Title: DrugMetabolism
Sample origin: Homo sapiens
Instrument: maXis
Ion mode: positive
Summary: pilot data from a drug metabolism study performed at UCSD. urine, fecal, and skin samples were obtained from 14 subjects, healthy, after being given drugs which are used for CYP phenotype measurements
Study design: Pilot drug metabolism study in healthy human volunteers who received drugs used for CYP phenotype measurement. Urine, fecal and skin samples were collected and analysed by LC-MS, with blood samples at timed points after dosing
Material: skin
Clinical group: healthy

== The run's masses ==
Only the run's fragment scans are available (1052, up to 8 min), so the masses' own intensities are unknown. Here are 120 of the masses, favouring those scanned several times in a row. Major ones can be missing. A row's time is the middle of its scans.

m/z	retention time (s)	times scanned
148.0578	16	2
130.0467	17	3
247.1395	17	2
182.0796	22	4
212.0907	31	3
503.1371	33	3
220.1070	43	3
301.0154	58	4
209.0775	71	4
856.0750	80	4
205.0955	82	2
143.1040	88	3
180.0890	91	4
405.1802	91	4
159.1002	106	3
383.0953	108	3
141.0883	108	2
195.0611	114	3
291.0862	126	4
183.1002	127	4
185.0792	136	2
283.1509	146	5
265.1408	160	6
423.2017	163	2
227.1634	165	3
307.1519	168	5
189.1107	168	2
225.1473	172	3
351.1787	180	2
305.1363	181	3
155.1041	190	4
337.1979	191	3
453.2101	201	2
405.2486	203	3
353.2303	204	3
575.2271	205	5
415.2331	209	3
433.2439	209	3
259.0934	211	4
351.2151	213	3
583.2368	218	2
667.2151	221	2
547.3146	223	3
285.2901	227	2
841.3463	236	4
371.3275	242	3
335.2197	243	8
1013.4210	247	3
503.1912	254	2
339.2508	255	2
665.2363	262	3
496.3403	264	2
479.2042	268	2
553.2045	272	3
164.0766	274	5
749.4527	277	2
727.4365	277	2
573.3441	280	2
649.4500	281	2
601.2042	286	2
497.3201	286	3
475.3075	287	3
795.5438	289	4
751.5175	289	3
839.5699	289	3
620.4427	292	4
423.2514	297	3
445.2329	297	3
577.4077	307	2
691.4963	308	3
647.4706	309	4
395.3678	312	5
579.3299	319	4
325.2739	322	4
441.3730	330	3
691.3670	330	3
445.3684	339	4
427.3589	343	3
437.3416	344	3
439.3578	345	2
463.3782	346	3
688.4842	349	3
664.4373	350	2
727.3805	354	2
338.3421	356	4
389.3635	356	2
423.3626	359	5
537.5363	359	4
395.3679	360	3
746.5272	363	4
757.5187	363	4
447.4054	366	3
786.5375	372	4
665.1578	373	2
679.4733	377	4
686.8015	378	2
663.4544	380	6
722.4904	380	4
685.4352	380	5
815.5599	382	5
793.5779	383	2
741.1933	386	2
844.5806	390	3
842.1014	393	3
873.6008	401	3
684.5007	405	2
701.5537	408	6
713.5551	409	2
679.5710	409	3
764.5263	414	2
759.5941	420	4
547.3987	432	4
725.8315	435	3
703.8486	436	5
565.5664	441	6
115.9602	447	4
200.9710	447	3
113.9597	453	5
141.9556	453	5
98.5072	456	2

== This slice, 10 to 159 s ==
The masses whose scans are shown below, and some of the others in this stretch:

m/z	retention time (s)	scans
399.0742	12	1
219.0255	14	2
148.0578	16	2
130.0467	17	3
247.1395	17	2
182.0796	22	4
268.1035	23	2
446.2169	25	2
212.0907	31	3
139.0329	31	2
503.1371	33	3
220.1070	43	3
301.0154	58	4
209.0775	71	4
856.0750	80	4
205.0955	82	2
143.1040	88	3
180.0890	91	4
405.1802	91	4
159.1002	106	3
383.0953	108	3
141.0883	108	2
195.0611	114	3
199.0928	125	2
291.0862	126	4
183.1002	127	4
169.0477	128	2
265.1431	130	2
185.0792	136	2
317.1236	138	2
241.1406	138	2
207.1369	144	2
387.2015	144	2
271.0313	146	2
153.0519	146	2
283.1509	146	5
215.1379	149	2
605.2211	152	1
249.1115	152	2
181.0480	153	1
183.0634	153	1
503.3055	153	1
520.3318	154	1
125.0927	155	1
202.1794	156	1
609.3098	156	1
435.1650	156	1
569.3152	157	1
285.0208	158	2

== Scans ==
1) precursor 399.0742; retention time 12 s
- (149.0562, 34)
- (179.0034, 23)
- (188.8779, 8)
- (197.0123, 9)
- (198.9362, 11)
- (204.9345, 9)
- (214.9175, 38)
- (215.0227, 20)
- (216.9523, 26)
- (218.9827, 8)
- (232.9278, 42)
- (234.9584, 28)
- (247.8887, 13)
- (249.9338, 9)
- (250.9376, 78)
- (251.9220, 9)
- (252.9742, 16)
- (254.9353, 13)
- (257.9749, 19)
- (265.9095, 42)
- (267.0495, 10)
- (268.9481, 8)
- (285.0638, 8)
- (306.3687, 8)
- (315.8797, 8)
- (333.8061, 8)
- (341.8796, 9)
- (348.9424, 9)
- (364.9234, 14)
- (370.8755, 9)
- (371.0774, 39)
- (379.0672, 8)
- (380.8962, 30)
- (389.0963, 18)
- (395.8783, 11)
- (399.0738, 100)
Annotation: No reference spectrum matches. Formula: undetermined. Mass differences fit HF to 379.0672, CO to 371.0774.

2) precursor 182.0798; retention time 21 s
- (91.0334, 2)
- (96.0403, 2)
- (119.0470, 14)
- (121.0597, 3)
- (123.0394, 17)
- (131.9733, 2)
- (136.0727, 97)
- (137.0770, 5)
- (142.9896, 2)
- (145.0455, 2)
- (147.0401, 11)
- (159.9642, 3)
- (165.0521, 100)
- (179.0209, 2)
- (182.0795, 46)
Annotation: Level 2: Tyrosine | C9H11NO3 | [M+H]+ | NC(Cc1ccc(O)cc1)C(=O)O No standard was run, so an isomer is possible.
Fragment ions: 119.0470 = C8H7O+ loss of CH5NO2; 165.0521 = C9H9O3+ loss of NH3; 182.0795 = C9H12NO3+ (precursor)

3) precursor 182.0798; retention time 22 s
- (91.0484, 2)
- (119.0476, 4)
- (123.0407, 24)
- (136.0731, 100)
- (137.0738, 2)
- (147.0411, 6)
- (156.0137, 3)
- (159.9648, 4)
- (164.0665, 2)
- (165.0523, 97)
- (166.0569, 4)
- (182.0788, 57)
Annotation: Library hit: Tyrosine; C9H11NO3; [M+H]+; NC(Cc1ccc(O)cc1)C(=O)O. Isomers are not excluded.
Fragment ions: 119.0476 = C8H7O+ loss of CH5NO2; 165.0523 = C9H9O3+ loss of NH3; 182.0788 = C9H12NO3+ (precursor)

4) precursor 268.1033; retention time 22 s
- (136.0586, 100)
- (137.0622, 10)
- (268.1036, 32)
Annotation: Best structure, with high confidence: Adenosine, Nc1ncnc2c1ncn2C1OC(CO)C(O)C1O (C10H13N5O4, [M+H]+). Confidence 0.90.
Structure candidates for C10H13N5O4 [M+H]+, most likely first: Adenosine, Nc1ncnc2c1ncn2C1OC(CO)C(O)C1O: 0.90; something else: 0.10

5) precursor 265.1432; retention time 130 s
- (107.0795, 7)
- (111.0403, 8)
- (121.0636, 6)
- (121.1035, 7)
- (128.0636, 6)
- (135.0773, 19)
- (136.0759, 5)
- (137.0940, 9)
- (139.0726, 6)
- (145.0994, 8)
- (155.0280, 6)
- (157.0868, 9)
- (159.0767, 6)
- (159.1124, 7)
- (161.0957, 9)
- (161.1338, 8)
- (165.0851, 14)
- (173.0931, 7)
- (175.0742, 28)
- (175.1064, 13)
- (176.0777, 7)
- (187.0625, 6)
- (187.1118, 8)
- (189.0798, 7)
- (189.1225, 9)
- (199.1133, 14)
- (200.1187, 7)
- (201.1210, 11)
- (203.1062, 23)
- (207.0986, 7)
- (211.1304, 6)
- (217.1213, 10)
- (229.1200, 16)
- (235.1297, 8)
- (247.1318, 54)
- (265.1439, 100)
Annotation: Ion formula C15H21O4+; adduct and structure open. Confidence 0.99.
Fragment ions: 121.0636 = C8H9O+; 137.0940 = C9H13O+; 145.0994 = C11H13+; 157.0868 = C8H13O3+; 161.0957 = C11H13O+; 175.0742 = C11H11O2+ loss of C4H10O2; 187.1118 = C13H15O+ loss of C2H6O3; 203.1062 = C13H15O2+ loss of C2H6O2; 207.0986 = C12H15O3+ loss of C3H6O; 211.1304 = C12H19O3+ loss of C3H2O; 217.1213 = C14H17O2+ loss of CH4O2; 229.1200 = C15H17O2+ loss of 2 H2O; 235.1297 = C14H19O3+ loss of CH2O; 247.1318 = C15H19O3+ loss of H2O; 265.1439 = C15H21O4+ (precursor)
Structure candidates for C15H20O4 [M+H]+, most likely first: Coronopilin, C=C1C(=O)OC2C1CCC(C)C1(O)CCC(=O)C21C: 0.14; something else: 0.86

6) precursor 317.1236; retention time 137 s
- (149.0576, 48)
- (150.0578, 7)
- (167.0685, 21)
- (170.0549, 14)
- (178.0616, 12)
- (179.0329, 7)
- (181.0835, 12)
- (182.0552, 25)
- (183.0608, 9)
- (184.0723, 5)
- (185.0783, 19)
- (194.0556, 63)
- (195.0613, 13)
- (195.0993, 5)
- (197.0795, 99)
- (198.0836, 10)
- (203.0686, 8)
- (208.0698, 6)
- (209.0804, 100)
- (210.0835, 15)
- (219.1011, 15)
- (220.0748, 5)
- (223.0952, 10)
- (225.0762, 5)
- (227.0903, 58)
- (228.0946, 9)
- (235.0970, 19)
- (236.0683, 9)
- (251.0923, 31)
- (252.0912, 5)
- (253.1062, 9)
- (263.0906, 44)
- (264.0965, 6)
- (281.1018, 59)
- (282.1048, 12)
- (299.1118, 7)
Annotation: Ion formula C14H21O8+; adduct and structure open. May be an in-source fragment. Confidence 0.98.
Fragment ions: 149.0576 = C9H9O2+; 167.0685 = C9H11O3+; 181.0835 = C10H13O3+; 185.0783 = C9H13O4+; 195.0993 = C11H15O3+; 197.0795 = C10H13O4+; 203.0686 = C12H11O3+; 209.0804 = C11H13O4+; 219.1011 = C13H15O3+; 223.0952 = C12H15O4+ loss of C2H6O4; 225.0762 = C11H13O5+ loss of C3H8O3; 227.0903 = C11H15O5+ loss of C3H6O3; 235.0970 = C13H15O4+; 251.0923 = C13H15O5+; 253.1062 = C13H17O5+ loss of CH2O2 + H2O; 263.0906 = C14H15O5+ loss of 3 H2O; 281.1018 = C14H17O6+ loss of 2 H2O; 299.1118 = C14H19O7+ loss of H2O

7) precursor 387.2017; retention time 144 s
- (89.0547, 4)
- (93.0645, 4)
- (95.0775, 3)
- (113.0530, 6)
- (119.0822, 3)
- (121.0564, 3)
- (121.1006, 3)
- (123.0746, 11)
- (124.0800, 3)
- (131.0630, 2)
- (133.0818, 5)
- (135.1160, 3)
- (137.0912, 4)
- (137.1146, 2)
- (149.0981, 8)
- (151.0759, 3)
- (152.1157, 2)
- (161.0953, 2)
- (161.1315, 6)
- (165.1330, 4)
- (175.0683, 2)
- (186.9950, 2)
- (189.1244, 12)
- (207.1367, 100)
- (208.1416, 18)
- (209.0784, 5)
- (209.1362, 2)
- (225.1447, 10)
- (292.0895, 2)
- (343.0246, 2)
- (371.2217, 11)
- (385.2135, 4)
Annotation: Likely formula C19H30O8 ([M+H]+, ion C19H31O8+). Confidence 0.91.
Fragment ions: 161.1315 = C12H17+; 207.1367 = C13H19O2+; 209.0784 = C11H13O4+

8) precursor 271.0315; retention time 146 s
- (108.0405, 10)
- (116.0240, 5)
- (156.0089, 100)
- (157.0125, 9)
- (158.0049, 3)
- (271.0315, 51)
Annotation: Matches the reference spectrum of sulfamethizole. Formula C9H10N4O2S2, ion [M+H]+, structure Cc1nnc(NS(=O)(=O)c2ccc(N)cc2)s1.

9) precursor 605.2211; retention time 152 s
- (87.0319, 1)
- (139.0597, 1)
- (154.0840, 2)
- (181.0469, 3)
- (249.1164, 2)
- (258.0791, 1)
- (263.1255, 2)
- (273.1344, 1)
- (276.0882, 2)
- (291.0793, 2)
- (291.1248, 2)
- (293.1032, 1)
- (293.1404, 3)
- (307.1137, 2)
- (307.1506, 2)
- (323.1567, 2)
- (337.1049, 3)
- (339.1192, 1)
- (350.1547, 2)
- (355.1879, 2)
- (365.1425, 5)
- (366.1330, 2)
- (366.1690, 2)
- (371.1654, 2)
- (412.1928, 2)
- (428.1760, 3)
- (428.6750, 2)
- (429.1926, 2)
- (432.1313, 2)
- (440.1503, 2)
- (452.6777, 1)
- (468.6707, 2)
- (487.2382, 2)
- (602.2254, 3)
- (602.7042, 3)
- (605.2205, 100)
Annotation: Tentatively Lyoniresinol 9'-glucoside, COc1cc(C2c3c(cc(OC)c(O)c3OC)CC(CO)C2COC2OC(CO)C(O)C(O)C2O)cc(OC)c1O or a related isomer (C28H38O13, [M+Na]+). A better scan would help confirm this. Confidence 0.53.
Fragment ions: 139.0597 = C4H11O5+; 273.1344 = C13H21O6+; 293.1032 = C15H17O6+; 337.1049 = C18H18NaO5+; 605.2205 = C28H38NaO13+ (precursor)

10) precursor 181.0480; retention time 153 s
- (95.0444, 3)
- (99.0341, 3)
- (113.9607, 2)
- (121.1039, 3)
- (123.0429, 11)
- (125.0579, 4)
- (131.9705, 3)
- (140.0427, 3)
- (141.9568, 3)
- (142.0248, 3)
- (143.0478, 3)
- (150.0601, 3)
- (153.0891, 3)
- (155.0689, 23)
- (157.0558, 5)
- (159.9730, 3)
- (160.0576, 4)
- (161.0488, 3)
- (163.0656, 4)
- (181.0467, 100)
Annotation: Best ion formula, uncertain: C9H9O4+. A better scan would help confirm this.

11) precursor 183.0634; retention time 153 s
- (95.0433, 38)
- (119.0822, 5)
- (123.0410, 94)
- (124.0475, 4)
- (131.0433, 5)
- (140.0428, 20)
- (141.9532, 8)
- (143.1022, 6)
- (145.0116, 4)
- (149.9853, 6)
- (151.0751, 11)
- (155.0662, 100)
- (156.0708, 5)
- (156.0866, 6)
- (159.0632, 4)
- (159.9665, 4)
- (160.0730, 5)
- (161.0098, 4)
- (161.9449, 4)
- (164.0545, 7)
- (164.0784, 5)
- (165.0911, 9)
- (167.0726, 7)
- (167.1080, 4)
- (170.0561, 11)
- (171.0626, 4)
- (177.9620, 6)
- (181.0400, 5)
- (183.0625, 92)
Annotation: Ion formula C9H11O4+; adduct and structure open. A better scan would help confirm this.

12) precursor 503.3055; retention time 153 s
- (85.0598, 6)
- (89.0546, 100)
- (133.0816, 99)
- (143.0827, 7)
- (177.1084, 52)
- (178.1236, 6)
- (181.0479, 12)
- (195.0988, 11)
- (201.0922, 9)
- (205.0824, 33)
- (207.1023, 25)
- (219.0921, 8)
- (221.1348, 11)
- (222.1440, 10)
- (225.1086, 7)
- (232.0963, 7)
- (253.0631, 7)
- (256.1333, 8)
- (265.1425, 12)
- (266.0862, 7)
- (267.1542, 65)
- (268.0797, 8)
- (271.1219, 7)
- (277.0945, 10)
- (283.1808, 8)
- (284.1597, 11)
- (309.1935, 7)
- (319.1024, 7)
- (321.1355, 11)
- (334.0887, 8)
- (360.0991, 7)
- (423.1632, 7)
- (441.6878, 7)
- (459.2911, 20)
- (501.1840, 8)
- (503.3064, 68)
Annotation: Ion formula C22H47O12+; adduct and structure open. A better scan would help confirm this. Much of the strong signal is not assigned to this ion.

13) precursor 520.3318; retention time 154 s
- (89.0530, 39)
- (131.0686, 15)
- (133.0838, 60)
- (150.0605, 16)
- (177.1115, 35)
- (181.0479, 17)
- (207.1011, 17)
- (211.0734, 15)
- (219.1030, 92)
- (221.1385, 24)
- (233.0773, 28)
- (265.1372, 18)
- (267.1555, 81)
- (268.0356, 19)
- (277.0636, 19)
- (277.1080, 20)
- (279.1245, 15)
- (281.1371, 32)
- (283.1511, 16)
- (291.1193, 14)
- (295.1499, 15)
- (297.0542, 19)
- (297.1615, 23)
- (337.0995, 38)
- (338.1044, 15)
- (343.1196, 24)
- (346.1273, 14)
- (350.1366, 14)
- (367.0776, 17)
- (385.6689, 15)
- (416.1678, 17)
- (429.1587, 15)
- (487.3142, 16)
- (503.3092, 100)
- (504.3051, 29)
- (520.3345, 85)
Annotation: Best ion formula, uncertain: C22H50NO12+. Confidence 0.58.
Fragment ions: 131.0686 = C6H11O3+; 133.0838 = C6H13O3+; 177.1115 = C8H17O4+; 181.0479 = C9H9O4+; 207.1011 = C12H15O3+; 211.0734 = C14H11O2+; 221.1385 = C10H21O5+; 233.0773 = C13H13O4+; 267.1555 = C15H23O4+; 281.1371 = C15H21O5+; 283.1511 = C15H23O5+; 503.3092 = C22H47O12+ loss of NH3; 520.3345 = C22H50NO12+ (precursor)

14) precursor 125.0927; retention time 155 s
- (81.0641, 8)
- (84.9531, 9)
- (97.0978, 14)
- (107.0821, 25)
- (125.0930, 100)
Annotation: Best ion formula, uncertain: C6H14NaO+. A better scan would help confirm this.

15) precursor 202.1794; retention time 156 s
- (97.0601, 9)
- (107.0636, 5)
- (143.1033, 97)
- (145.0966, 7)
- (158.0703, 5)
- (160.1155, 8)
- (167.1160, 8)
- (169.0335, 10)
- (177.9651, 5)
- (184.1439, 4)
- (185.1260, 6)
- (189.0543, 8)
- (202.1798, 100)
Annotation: Ion formula C11H24NO2+; adduct and structure open. A better scan would help confirm this.

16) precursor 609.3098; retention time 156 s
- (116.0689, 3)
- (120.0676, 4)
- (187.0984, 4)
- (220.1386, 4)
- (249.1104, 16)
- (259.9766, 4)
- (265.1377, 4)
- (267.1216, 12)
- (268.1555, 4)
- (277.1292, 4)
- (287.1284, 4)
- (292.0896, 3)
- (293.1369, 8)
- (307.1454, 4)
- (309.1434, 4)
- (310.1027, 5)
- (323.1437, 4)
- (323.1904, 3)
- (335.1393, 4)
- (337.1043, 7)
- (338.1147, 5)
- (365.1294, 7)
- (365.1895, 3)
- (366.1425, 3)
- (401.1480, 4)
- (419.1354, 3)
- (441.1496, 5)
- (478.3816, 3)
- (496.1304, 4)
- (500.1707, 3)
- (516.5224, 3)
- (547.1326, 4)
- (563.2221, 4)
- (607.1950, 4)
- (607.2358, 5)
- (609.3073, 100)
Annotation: Likely formula C26H50O14 ([M+Na]+, ion C26H50NaO14+). This ion alone may not settle the call. Confidence 0.82.
Fragment ions: 265.1377 = C13H22NaO4+; 277.1292 = C12H21O7+; 287.1284 = C17H19O4+; 365.1294 = C11H25O13+; 419.1354 = C14H27O14+; 609.3073 = C26H50NaO14+ (precursor)

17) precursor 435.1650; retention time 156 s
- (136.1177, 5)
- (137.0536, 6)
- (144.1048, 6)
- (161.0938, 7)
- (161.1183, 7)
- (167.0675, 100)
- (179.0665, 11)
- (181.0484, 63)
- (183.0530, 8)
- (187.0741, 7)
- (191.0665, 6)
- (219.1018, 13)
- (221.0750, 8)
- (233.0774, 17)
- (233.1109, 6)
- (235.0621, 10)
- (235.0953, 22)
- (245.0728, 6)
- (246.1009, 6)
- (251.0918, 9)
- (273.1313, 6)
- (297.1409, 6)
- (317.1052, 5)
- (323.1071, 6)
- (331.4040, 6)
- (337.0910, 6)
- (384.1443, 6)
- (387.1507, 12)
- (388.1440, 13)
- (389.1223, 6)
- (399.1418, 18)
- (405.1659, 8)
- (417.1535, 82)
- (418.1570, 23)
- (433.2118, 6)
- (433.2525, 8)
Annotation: Ion formula C22H27O9+; adduct and structure open. Confidence 1.00. Class: Furanoid lignans.
Fragment ions: 161.0938 = C11H13O+; 181.0484 = C9H9O4+; 187.0741 = C12H11O2+; 219.1018 = C13H15O3+; 233.0774 = C13H13O4+; 235.0953 = C13H15O4+; 251.0918 = C13H15O5+; 273.1313 = C13H21O6+; 337.0910 = C16H17O8+ loss of C6H10O; 389.1223 = C20H21O8+ loss of C2H6O; 399.1418 = C22H23O7+ loss of 2 H2O; 417.1535 = C22H25O8+ loss of H2O

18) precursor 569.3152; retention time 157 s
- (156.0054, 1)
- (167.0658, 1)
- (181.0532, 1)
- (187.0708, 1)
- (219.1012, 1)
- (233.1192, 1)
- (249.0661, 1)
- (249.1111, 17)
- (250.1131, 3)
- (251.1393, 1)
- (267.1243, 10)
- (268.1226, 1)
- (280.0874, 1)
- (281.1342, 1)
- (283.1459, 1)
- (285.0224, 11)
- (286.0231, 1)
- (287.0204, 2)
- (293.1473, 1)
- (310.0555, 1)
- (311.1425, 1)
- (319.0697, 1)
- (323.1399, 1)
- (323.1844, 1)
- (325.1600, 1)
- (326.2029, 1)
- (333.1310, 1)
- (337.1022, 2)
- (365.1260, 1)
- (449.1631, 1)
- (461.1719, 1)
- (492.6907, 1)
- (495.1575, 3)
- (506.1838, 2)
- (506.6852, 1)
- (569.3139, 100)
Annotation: Likely dodecaethylene glycol, OCCOCCOCCOCCOCCOCCOCCOCCOCCOCCOCCOCCO (C24H50O13, [M+Na]+). This ion alone may not settle the call. Confidence 0.78.
Fragment ions: 219.1012 = C13H15O3+; 267.1243 = C14H19O5+; 365.1260 = C11H25O13+; 569.3139 = C24H50NaO13+ (precursor)

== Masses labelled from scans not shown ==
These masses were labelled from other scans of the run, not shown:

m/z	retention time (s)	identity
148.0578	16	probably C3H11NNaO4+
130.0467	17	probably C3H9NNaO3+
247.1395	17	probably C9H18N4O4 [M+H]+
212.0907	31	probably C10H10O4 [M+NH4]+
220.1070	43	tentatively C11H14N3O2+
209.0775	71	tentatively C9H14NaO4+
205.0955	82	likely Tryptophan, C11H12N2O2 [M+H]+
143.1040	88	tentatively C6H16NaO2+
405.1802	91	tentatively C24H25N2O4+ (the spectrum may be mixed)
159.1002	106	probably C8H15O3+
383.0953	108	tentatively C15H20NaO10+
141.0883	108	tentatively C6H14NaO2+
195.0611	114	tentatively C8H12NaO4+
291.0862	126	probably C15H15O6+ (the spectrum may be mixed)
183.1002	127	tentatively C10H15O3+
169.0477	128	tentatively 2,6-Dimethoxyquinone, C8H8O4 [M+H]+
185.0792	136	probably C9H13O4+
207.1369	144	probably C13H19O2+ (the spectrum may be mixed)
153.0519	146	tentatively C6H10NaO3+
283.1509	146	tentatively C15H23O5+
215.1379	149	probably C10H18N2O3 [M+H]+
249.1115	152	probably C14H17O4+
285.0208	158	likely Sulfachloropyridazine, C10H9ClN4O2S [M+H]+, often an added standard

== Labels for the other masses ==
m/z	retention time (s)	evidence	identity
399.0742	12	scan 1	not assigned
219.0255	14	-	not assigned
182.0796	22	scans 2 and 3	putatively Tyrosine, C9H11NO3 [M+H]+
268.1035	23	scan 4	Adenosine, C10H13N5O4 [M+H]+
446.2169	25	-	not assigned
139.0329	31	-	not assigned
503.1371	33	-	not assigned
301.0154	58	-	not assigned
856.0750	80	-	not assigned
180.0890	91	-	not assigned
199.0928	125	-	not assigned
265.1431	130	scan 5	C15H21O4+
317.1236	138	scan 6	C14H21O8+
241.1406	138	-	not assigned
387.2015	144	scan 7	probably C19H30O8 [M+H]+
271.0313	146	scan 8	putatively sulfamethizole, C9H10N4O2S2 [M+H]+, often an added standard
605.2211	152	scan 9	tentatively Lyoniresinol 9'-glucoside or an isomer, C28H38O13 [M+Na]+
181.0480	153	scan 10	tentatively C9H9O4+
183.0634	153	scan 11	probably C9H11O4+
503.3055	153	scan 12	probably C22H47O12+ (the spectrum may be mixed)
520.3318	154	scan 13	tentatively C22H50NO12+
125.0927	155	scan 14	tentatively C6H14NaO+
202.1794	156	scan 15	probably C11H24NO2+
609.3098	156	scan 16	probably C26H50O14 [M+Na]+
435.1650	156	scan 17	C22H27O9+
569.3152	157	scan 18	likely dodecaethylene glycol, C24H50O13 [M+Na]+, usually a lab contaminant